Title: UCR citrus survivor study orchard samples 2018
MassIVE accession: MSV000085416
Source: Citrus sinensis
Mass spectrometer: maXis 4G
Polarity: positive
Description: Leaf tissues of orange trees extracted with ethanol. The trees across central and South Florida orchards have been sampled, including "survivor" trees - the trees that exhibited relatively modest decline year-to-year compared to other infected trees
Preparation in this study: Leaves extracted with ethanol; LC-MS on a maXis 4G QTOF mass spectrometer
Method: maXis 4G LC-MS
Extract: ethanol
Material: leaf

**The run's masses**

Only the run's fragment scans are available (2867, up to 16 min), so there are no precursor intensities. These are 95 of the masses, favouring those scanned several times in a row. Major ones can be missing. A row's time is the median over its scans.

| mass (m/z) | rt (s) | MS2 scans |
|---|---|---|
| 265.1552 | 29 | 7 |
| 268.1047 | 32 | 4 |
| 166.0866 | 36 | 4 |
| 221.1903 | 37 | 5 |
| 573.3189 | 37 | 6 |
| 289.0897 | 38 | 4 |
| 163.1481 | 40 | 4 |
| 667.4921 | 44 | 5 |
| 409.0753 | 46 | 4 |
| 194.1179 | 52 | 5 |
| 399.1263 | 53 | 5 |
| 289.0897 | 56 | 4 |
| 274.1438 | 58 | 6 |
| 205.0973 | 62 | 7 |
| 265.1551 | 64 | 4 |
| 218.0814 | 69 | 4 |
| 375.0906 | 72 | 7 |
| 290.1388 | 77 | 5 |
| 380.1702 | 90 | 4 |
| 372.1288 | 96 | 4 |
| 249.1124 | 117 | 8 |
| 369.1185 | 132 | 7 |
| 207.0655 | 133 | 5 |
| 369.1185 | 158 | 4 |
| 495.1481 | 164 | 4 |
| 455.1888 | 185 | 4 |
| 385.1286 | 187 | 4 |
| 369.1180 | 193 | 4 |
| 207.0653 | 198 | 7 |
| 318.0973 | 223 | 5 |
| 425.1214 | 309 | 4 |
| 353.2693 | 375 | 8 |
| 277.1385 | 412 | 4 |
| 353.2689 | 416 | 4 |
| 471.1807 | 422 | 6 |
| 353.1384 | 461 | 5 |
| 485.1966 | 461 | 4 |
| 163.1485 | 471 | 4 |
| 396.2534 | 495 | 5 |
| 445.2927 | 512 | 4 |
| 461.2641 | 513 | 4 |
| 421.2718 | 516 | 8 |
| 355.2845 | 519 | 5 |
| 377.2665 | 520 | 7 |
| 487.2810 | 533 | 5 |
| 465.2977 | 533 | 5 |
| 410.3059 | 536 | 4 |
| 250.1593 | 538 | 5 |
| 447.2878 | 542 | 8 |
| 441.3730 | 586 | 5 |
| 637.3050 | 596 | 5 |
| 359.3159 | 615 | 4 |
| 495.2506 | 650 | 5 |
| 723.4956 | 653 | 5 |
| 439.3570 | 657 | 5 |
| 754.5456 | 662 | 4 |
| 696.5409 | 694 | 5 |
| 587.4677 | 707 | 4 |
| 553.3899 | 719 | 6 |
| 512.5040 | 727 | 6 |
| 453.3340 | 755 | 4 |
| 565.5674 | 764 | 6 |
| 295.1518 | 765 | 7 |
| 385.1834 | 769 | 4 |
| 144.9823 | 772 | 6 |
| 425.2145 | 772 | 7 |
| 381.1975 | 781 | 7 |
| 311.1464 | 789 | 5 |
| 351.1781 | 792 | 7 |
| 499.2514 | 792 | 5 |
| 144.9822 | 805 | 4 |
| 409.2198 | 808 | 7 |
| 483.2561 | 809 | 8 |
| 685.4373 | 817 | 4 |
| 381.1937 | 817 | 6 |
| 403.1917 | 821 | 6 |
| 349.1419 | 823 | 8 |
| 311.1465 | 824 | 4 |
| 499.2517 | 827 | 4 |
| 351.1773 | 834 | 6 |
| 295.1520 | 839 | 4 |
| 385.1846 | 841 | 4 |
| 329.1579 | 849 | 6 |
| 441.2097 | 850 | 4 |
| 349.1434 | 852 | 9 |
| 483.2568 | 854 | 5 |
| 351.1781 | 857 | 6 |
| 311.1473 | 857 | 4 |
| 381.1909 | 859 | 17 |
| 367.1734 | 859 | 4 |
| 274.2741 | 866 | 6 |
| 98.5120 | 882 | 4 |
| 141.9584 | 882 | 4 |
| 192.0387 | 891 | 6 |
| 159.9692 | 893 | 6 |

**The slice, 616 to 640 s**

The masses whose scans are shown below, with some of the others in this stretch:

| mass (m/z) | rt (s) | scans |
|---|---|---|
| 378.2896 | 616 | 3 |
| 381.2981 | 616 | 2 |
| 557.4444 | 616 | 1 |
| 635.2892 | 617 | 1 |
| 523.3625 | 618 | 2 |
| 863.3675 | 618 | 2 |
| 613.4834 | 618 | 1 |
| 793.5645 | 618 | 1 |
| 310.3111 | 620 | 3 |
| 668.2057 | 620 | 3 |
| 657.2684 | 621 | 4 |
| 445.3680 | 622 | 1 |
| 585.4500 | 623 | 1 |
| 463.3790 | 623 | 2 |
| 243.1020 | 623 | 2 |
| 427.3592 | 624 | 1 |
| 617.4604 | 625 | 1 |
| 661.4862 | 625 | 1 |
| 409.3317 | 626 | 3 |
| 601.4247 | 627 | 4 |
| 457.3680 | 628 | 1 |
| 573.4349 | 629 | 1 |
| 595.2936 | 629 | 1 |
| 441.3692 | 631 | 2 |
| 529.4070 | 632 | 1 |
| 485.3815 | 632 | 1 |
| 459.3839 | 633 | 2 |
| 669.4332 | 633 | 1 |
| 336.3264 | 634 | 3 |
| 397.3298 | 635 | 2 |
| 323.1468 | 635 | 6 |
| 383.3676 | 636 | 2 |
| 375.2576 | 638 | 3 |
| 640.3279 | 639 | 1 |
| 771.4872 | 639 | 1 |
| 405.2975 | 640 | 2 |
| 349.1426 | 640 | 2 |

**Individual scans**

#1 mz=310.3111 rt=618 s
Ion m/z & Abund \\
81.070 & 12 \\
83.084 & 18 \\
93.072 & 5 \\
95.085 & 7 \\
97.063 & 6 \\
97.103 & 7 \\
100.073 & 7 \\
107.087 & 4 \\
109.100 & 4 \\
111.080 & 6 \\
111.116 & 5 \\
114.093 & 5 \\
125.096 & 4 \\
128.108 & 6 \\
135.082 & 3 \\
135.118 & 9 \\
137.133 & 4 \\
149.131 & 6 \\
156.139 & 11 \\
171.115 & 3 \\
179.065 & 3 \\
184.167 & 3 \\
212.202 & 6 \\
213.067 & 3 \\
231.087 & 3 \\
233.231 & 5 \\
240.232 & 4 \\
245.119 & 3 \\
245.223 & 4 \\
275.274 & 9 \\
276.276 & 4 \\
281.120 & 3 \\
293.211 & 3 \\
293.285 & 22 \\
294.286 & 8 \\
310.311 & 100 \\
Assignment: Probably FA 20:1 amide, C20H39NO, as [M+H]+.

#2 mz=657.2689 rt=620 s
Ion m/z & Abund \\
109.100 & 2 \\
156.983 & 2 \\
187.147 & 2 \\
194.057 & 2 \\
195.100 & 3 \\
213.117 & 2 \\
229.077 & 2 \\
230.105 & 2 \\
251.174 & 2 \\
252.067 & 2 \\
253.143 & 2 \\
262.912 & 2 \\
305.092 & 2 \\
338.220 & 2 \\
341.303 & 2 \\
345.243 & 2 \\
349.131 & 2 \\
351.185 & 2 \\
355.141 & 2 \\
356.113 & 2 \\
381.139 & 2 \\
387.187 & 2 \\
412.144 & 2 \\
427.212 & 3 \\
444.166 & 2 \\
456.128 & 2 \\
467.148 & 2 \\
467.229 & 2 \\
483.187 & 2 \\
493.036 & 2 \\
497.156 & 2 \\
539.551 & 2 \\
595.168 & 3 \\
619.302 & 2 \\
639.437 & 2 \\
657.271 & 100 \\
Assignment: Ion C37H38N4NaO6+, likely [M+Na]+ of C37H38N4O6; structure open. Another ion of the same compound would help confirm this. Confidence 0.86.
Peak formulas, by exact mass: 657.271 C37H38N4NaO6+ precursor; 456.128 C24H21N2NaO6+•; 412.144 C28H18N3O+; 387.187 C28H23N2+; 381.139 C28H17N2+; 356.113 C19H18NO6+; 351.185 C25H23N2+; 349.131 C22H18N2NaO+; 338.220 C19H29N3NaO+; 252.067 C16H9N2Na+•; 251.174 C12H24N2NaO2+; 230.105 C13H14N2O2+•; 229.077 C16H9N2+; 194.057 C11H9NNaO+; 187.147 C14H19+; 109.100 C8H13+

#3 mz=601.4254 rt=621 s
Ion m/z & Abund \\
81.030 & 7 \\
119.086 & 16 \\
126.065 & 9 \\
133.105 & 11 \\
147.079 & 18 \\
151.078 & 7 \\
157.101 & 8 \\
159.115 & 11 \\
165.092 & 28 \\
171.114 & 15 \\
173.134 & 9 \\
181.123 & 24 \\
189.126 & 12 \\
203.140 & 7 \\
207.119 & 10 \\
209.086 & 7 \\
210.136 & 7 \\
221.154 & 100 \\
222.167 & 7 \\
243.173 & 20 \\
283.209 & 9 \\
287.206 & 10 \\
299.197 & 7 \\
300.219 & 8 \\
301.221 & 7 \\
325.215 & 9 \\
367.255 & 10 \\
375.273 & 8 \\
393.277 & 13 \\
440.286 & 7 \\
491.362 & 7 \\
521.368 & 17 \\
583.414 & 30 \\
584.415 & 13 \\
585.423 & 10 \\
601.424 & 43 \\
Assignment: Ion formula C40H57O4+; adduct and structure open.

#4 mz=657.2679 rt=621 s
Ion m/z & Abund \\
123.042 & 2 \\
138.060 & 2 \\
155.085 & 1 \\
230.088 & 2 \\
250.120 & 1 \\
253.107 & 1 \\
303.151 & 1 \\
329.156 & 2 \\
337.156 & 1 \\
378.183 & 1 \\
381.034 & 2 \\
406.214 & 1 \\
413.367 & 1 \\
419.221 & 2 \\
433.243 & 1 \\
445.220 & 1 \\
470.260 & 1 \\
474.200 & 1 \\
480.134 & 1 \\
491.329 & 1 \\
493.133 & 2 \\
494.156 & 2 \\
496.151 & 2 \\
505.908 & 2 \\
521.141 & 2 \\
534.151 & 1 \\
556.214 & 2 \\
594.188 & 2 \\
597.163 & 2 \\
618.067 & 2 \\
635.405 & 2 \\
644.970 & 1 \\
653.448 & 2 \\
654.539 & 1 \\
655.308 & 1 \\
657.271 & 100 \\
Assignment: Ion C37H38N4NaO6+, likely [M+Na]+ of C37H38N4O6; structure open. Another ion of the same compound would help confirm this. Confidence 0.86.
Peak formulas, by exact mass: 657.271 C37H38N4NaO6+ precursor; 521.141 C27H22N4NaO6+; 494.156 C28H25NNaO6+; 445.220 C24H30N4NaO3+; 406.214 C27H29NNaO+; 378.183 C25H25NNaO+; 303.151 C11H24N2NaO6+; 155.085 C12H11+

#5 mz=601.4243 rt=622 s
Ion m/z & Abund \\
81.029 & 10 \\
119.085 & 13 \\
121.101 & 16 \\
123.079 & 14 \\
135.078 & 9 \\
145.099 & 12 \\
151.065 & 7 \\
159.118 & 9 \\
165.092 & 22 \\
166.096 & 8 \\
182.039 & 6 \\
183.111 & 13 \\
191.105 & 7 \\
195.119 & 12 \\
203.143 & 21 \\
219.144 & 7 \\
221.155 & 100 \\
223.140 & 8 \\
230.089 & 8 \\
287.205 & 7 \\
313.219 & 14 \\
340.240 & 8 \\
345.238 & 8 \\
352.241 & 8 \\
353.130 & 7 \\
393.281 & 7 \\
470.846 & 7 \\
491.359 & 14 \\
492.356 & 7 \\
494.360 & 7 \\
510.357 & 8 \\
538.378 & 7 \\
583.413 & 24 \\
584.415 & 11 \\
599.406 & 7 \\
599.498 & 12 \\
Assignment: Ion formula C40H57O4+; adduct and structure open. This scan alone may not settle the call.

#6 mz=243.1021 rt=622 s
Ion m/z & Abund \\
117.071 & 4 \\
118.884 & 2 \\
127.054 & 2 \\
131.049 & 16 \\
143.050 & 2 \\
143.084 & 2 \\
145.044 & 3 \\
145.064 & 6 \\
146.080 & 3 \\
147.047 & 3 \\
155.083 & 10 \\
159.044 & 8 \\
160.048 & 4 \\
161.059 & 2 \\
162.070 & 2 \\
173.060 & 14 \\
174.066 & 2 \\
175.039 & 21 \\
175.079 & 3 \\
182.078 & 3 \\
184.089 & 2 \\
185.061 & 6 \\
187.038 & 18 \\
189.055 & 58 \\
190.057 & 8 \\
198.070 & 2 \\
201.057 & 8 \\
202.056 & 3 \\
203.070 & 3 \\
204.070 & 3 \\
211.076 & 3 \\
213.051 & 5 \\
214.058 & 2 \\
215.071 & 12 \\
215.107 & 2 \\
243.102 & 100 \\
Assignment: Ion formula C15H15O3+; adduct and structure open. Confidence 1.00.
Peak formulas, by exact mass: 243.102 C15H15O3+ precursor; 215.107 C14H15O2+ (CO lost); 215.071 C13H11O3+ (C2H4 lost); 211.076 C14H11O2+ (CH4O lost); 203.070 C12H11O3+ (C3H4 lost); 189.055 C11H9O3+ (C4H6 lost); 185.061 C12H9O2+ (C3H6O lost); 175.039 C10H7O3+ (C5H8 lost); 173.060 C11H9O2+ (C4H6O lost); 159.044 C10H7O2+ (C5H8O lost); 145.064 C10H9O+ (C5H6O2 lost); 131.049 C9H7O+; 127.054 C10H7+

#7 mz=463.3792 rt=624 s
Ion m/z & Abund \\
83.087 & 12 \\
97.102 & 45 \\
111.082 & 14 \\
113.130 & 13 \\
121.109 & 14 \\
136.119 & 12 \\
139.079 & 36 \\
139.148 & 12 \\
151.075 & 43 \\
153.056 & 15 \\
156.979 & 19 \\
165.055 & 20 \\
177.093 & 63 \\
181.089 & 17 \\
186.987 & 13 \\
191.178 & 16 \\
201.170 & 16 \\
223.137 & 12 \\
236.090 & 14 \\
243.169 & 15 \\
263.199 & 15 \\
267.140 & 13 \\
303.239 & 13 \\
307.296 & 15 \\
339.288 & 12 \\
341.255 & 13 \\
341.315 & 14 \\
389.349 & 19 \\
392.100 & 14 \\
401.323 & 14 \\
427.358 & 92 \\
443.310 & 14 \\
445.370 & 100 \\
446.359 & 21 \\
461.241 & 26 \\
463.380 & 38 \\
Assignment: Ion formula probably C29H51O4+. Some main peaks are unassigned, so the spectrum may be mixed.

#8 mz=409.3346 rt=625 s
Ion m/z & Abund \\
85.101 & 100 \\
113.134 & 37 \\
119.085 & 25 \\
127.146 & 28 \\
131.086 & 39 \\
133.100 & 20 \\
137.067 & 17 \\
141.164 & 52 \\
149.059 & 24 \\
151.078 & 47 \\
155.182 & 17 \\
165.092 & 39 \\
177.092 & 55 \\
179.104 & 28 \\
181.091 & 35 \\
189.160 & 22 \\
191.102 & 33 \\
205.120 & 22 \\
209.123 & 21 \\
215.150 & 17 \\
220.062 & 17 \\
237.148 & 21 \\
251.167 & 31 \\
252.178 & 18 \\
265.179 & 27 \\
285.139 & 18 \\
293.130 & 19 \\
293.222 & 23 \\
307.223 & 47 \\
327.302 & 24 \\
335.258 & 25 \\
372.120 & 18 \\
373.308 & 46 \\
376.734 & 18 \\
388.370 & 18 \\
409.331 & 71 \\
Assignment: Fragments with one fitting formula: 165.092 C10H13O2+, 141.164 C10H21+, 85.101 C6H13+. No formula scored well. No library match.

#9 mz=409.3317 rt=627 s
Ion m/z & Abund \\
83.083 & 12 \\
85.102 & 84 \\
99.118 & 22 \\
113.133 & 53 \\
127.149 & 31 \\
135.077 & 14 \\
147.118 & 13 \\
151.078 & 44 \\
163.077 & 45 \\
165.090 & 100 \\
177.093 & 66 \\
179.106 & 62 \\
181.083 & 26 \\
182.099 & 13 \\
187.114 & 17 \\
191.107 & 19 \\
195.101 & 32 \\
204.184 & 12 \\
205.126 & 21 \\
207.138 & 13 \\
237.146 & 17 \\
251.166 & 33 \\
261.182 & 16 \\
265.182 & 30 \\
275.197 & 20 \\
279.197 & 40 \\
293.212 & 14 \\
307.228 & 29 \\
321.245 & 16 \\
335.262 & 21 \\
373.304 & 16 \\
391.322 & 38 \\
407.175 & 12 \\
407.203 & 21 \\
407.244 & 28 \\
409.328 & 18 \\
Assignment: Ion formula probably C25H45O4+.

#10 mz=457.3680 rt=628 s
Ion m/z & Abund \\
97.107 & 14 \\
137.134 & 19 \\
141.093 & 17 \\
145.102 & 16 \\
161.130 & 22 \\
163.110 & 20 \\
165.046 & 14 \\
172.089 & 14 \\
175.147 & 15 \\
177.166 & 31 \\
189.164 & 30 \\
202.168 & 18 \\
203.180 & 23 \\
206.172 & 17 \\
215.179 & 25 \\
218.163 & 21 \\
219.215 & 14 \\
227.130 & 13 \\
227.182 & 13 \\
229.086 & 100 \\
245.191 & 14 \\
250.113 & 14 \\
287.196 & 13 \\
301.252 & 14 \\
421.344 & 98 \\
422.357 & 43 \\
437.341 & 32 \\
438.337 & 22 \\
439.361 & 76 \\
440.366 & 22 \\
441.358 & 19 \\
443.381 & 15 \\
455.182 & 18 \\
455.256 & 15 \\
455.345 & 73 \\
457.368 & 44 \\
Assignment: Ion formula C30H49O3+; adduct and structure open.

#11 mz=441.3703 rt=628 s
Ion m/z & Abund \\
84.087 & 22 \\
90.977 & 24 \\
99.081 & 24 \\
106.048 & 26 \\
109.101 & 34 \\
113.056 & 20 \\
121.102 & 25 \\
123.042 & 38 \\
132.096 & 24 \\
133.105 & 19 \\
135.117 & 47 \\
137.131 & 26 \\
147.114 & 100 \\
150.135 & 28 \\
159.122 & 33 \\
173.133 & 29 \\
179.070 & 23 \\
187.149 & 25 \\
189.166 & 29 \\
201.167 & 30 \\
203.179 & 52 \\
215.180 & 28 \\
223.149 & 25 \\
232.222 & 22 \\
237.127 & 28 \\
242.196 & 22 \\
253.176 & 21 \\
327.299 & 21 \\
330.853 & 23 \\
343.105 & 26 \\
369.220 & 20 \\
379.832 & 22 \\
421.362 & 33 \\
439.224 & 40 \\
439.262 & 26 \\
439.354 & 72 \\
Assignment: Fragments with one fitting formula: 135.117 C10H15+, 121.102 C9H13+, 109.101 C8H13+. No formula scored well. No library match.

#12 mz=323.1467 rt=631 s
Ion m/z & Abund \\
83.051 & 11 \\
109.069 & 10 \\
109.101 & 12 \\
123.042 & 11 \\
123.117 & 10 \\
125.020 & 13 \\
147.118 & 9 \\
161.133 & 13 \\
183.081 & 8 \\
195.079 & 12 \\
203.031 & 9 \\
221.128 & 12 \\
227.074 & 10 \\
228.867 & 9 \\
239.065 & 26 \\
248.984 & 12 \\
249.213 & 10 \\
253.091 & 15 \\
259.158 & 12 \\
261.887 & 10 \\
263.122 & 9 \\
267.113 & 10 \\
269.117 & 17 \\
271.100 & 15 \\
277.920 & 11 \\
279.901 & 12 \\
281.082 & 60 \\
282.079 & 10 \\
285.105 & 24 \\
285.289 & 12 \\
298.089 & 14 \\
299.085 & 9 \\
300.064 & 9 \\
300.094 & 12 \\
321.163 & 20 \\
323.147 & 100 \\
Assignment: Fragments with one fitting formula: 161.133 C12H17+, 123.117 C9H15+, 109.101 C8H13+. No formula scored well. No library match.

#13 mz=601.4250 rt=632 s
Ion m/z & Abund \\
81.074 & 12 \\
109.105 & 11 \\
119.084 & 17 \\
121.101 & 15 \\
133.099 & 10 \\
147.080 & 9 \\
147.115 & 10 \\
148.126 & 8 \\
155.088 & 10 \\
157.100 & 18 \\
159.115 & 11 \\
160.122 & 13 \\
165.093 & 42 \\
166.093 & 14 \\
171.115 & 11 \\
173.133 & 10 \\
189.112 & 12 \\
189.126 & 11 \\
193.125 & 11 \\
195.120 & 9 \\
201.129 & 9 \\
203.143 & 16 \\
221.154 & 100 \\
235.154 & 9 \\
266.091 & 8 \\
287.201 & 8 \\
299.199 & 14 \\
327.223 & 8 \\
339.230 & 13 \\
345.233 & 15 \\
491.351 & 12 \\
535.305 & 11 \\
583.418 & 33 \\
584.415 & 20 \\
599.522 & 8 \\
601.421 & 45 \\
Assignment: Ion formula C40H57O4+; adduct and structure open.

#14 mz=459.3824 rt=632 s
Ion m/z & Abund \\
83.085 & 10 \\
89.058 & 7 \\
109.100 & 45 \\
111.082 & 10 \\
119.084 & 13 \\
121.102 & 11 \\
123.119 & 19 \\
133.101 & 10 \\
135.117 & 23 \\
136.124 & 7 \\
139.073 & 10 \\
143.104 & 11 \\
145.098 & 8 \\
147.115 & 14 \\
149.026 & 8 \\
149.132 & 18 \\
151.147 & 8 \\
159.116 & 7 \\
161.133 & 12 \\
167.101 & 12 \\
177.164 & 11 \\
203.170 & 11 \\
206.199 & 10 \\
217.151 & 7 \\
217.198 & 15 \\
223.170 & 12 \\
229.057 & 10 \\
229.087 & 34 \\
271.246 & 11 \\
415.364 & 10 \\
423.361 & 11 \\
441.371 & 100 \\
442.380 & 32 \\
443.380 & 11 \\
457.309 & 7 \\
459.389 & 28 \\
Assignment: Ion formula C30H51O3+; adduct and structure open. Confidence 0.96.
Peak formulas, by exact mass: 442.380 C30H50O2+•; 441.371 C30H49O2+ (H2O lost); 423.361 C30H47O+ (2 H2O lost); 177.164 C13H21+; 161.133 C12H17+; 159.116 C12H15+; 151.147 C11H19+; 149.132 C11H17+; 135.117 C10H15+; 133.101 C10H13+; 121.102 C9H13+; 109.100 C8H13+; 83.085 C6H11+

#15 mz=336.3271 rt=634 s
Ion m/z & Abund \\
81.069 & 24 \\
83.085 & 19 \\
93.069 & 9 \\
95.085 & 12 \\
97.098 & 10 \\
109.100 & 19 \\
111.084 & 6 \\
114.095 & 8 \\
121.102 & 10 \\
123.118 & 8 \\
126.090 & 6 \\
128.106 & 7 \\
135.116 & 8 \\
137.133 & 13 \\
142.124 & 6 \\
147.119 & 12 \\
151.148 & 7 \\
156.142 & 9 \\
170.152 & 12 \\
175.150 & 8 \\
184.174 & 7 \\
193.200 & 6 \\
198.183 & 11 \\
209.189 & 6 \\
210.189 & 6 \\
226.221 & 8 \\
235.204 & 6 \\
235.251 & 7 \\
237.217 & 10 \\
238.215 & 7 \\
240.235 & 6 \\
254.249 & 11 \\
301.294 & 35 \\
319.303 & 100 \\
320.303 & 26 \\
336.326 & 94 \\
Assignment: Ion formula probably C22H42NO+.

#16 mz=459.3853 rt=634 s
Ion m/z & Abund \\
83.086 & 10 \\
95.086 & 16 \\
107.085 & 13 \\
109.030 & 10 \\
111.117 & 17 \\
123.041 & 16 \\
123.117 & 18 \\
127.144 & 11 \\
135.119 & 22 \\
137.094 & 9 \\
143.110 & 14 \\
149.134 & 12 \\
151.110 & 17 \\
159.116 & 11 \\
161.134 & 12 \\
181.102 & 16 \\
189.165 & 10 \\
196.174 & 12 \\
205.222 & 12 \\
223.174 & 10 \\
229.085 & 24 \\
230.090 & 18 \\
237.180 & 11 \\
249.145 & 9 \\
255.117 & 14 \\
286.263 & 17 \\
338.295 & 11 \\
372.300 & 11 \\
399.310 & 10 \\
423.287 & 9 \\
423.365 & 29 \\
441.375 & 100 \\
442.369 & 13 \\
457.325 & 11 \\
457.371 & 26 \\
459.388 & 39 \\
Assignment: Ion formula C30H51O3+; adduct and structure open. This scan alone may not settle the call.

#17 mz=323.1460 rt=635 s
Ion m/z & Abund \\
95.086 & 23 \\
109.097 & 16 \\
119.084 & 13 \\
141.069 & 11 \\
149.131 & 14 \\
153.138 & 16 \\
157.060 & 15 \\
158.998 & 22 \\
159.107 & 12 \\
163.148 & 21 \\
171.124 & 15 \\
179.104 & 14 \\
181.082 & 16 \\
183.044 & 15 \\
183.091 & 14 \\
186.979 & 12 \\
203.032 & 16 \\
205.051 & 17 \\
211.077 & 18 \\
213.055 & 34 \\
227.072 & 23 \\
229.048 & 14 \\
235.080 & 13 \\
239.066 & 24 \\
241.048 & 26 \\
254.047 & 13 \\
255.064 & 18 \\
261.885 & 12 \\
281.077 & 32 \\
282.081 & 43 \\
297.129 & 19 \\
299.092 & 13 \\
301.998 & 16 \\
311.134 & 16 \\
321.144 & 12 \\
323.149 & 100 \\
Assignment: Fragments with one fitting formula: 171.124 C7H15N4O+, 163.148 C12H19+, 157.060 C6H9N2O3+, 153.138 C9H17N2+, 141.069 C11H9+, 95.086 C7H11+. No formula scored well. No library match.

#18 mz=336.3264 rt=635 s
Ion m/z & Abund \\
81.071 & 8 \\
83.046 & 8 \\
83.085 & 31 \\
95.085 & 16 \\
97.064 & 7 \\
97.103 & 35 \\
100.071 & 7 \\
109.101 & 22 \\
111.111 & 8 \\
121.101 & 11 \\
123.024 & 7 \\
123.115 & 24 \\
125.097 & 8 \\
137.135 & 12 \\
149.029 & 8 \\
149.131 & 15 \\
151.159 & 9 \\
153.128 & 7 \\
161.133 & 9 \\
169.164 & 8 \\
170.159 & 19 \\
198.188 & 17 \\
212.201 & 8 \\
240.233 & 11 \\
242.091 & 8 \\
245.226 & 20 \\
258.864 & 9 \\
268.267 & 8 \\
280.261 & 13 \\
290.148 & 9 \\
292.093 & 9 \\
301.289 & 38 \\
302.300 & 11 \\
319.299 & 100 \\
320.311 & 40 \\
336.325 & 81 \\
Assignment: Probably FA 22:2 amide, C22H41NO, as [M+H]+. Confidence 0.75.
Peak formulas, by exact mass: 336.325 C22H42NO+ precursor; 319.299 C22H39O+ (NH3 lost); 301.289 C22H37+ (H2O + NH3 lost); 240.233 C15H30NO+ (C7H12 lost); 212.201 C13H26NO+; 161.133 C12H17+; 153.128 C10H17O+; 125.097 C8H13O+; 121.101 C9H13+; 109.101 C8H13+; 97.064 C6H9O+; 95.085 C7H11+; 83.085 C6H11+

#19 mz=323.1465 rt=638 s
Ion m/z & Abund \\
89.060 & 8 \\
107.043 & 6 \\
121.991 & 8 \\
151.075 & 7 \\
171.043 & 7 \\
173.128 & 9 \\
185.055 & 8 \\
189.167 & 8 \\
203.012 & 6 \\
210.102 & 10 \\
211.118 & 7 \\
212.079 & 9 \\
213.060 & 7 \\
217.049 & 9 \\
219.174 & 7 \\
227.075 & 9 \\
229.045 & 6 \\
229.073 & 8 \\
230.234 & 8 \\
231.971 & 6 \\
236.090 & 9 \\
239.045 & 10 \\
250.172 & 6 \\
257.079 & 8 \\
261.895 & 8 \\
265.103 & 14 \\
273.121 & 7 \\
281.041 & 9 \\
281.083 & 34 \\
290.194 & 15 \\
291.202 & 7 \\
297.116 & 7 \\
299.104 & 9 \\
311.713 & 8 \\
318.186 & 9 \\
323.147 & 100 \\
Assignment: Ion formula probably C15H24NaO6+.

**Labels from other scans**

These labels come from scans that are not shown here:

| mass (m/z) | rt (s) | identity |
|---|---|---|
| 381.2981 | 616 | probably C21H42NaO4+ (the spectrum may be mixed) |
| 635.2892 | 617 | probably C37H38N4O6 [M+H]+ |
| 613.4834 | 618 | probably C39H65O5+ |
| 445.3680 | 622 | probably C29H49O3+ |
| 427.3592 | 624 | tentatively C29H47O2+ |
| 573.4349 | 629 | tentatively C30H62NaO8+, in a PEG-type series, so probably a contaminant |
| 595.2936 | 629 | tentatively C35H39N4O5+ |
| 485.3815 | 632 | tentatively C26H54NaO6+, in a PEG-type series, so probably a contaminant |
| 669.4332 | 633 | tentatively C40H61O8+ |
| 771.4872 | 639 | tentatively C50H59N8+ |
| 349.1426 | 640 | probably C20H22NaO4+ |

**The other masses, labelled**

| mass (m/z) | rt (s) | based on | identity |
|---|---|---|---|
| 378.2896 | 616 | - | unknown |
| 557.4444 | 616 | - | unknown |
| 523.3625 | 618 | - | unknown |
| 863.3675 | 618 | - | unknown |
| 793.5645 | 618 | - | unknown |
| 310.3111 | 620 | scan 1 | likely FA 20:1 amide, C20H39NO [M+H]+ |
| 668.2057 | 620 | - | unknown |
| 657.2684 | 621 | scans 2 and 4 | probably C37H38N4O6 [M+Na]+ |
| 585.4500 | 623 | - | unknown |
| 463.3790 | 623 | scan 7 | tentatively C29H51O4+ (the spectrum may be mixed) |
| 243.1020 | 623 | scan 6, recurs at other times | C15H15O3+ (perhaps background, or a peak's tail) |
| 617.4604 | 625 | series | probably a PEG-type polymer or detergent, one of a series 44.026 Da apart in neutral mass |
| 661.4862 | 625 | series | probably a PEG-type polymer or detergent, one of a series 44.026 Da apart in neutral mass |
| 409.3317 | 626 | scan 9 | tentatively C25H45O4+ |
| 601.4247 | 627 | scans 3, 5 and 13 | probably C40H57O4+ |
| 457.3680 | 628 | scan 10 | probably C30H49O3+ |
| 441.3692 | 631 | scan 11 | unknown |
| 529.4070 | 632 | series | probably a PEG-type polymer or detergent, one of a series 44.026 Da apart in neutral mass |
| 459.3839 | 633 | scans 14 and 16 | C30H51O3+ |
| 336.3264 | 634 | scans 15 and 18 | likely FA 22:2 amide, C22H41NO [M+H]+, usually a lab contaminant |
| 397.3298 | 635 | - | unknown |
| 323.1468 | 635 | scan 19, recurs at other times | tentatively C15H24NaO6+ (perhaps background, or a peak's tail) |
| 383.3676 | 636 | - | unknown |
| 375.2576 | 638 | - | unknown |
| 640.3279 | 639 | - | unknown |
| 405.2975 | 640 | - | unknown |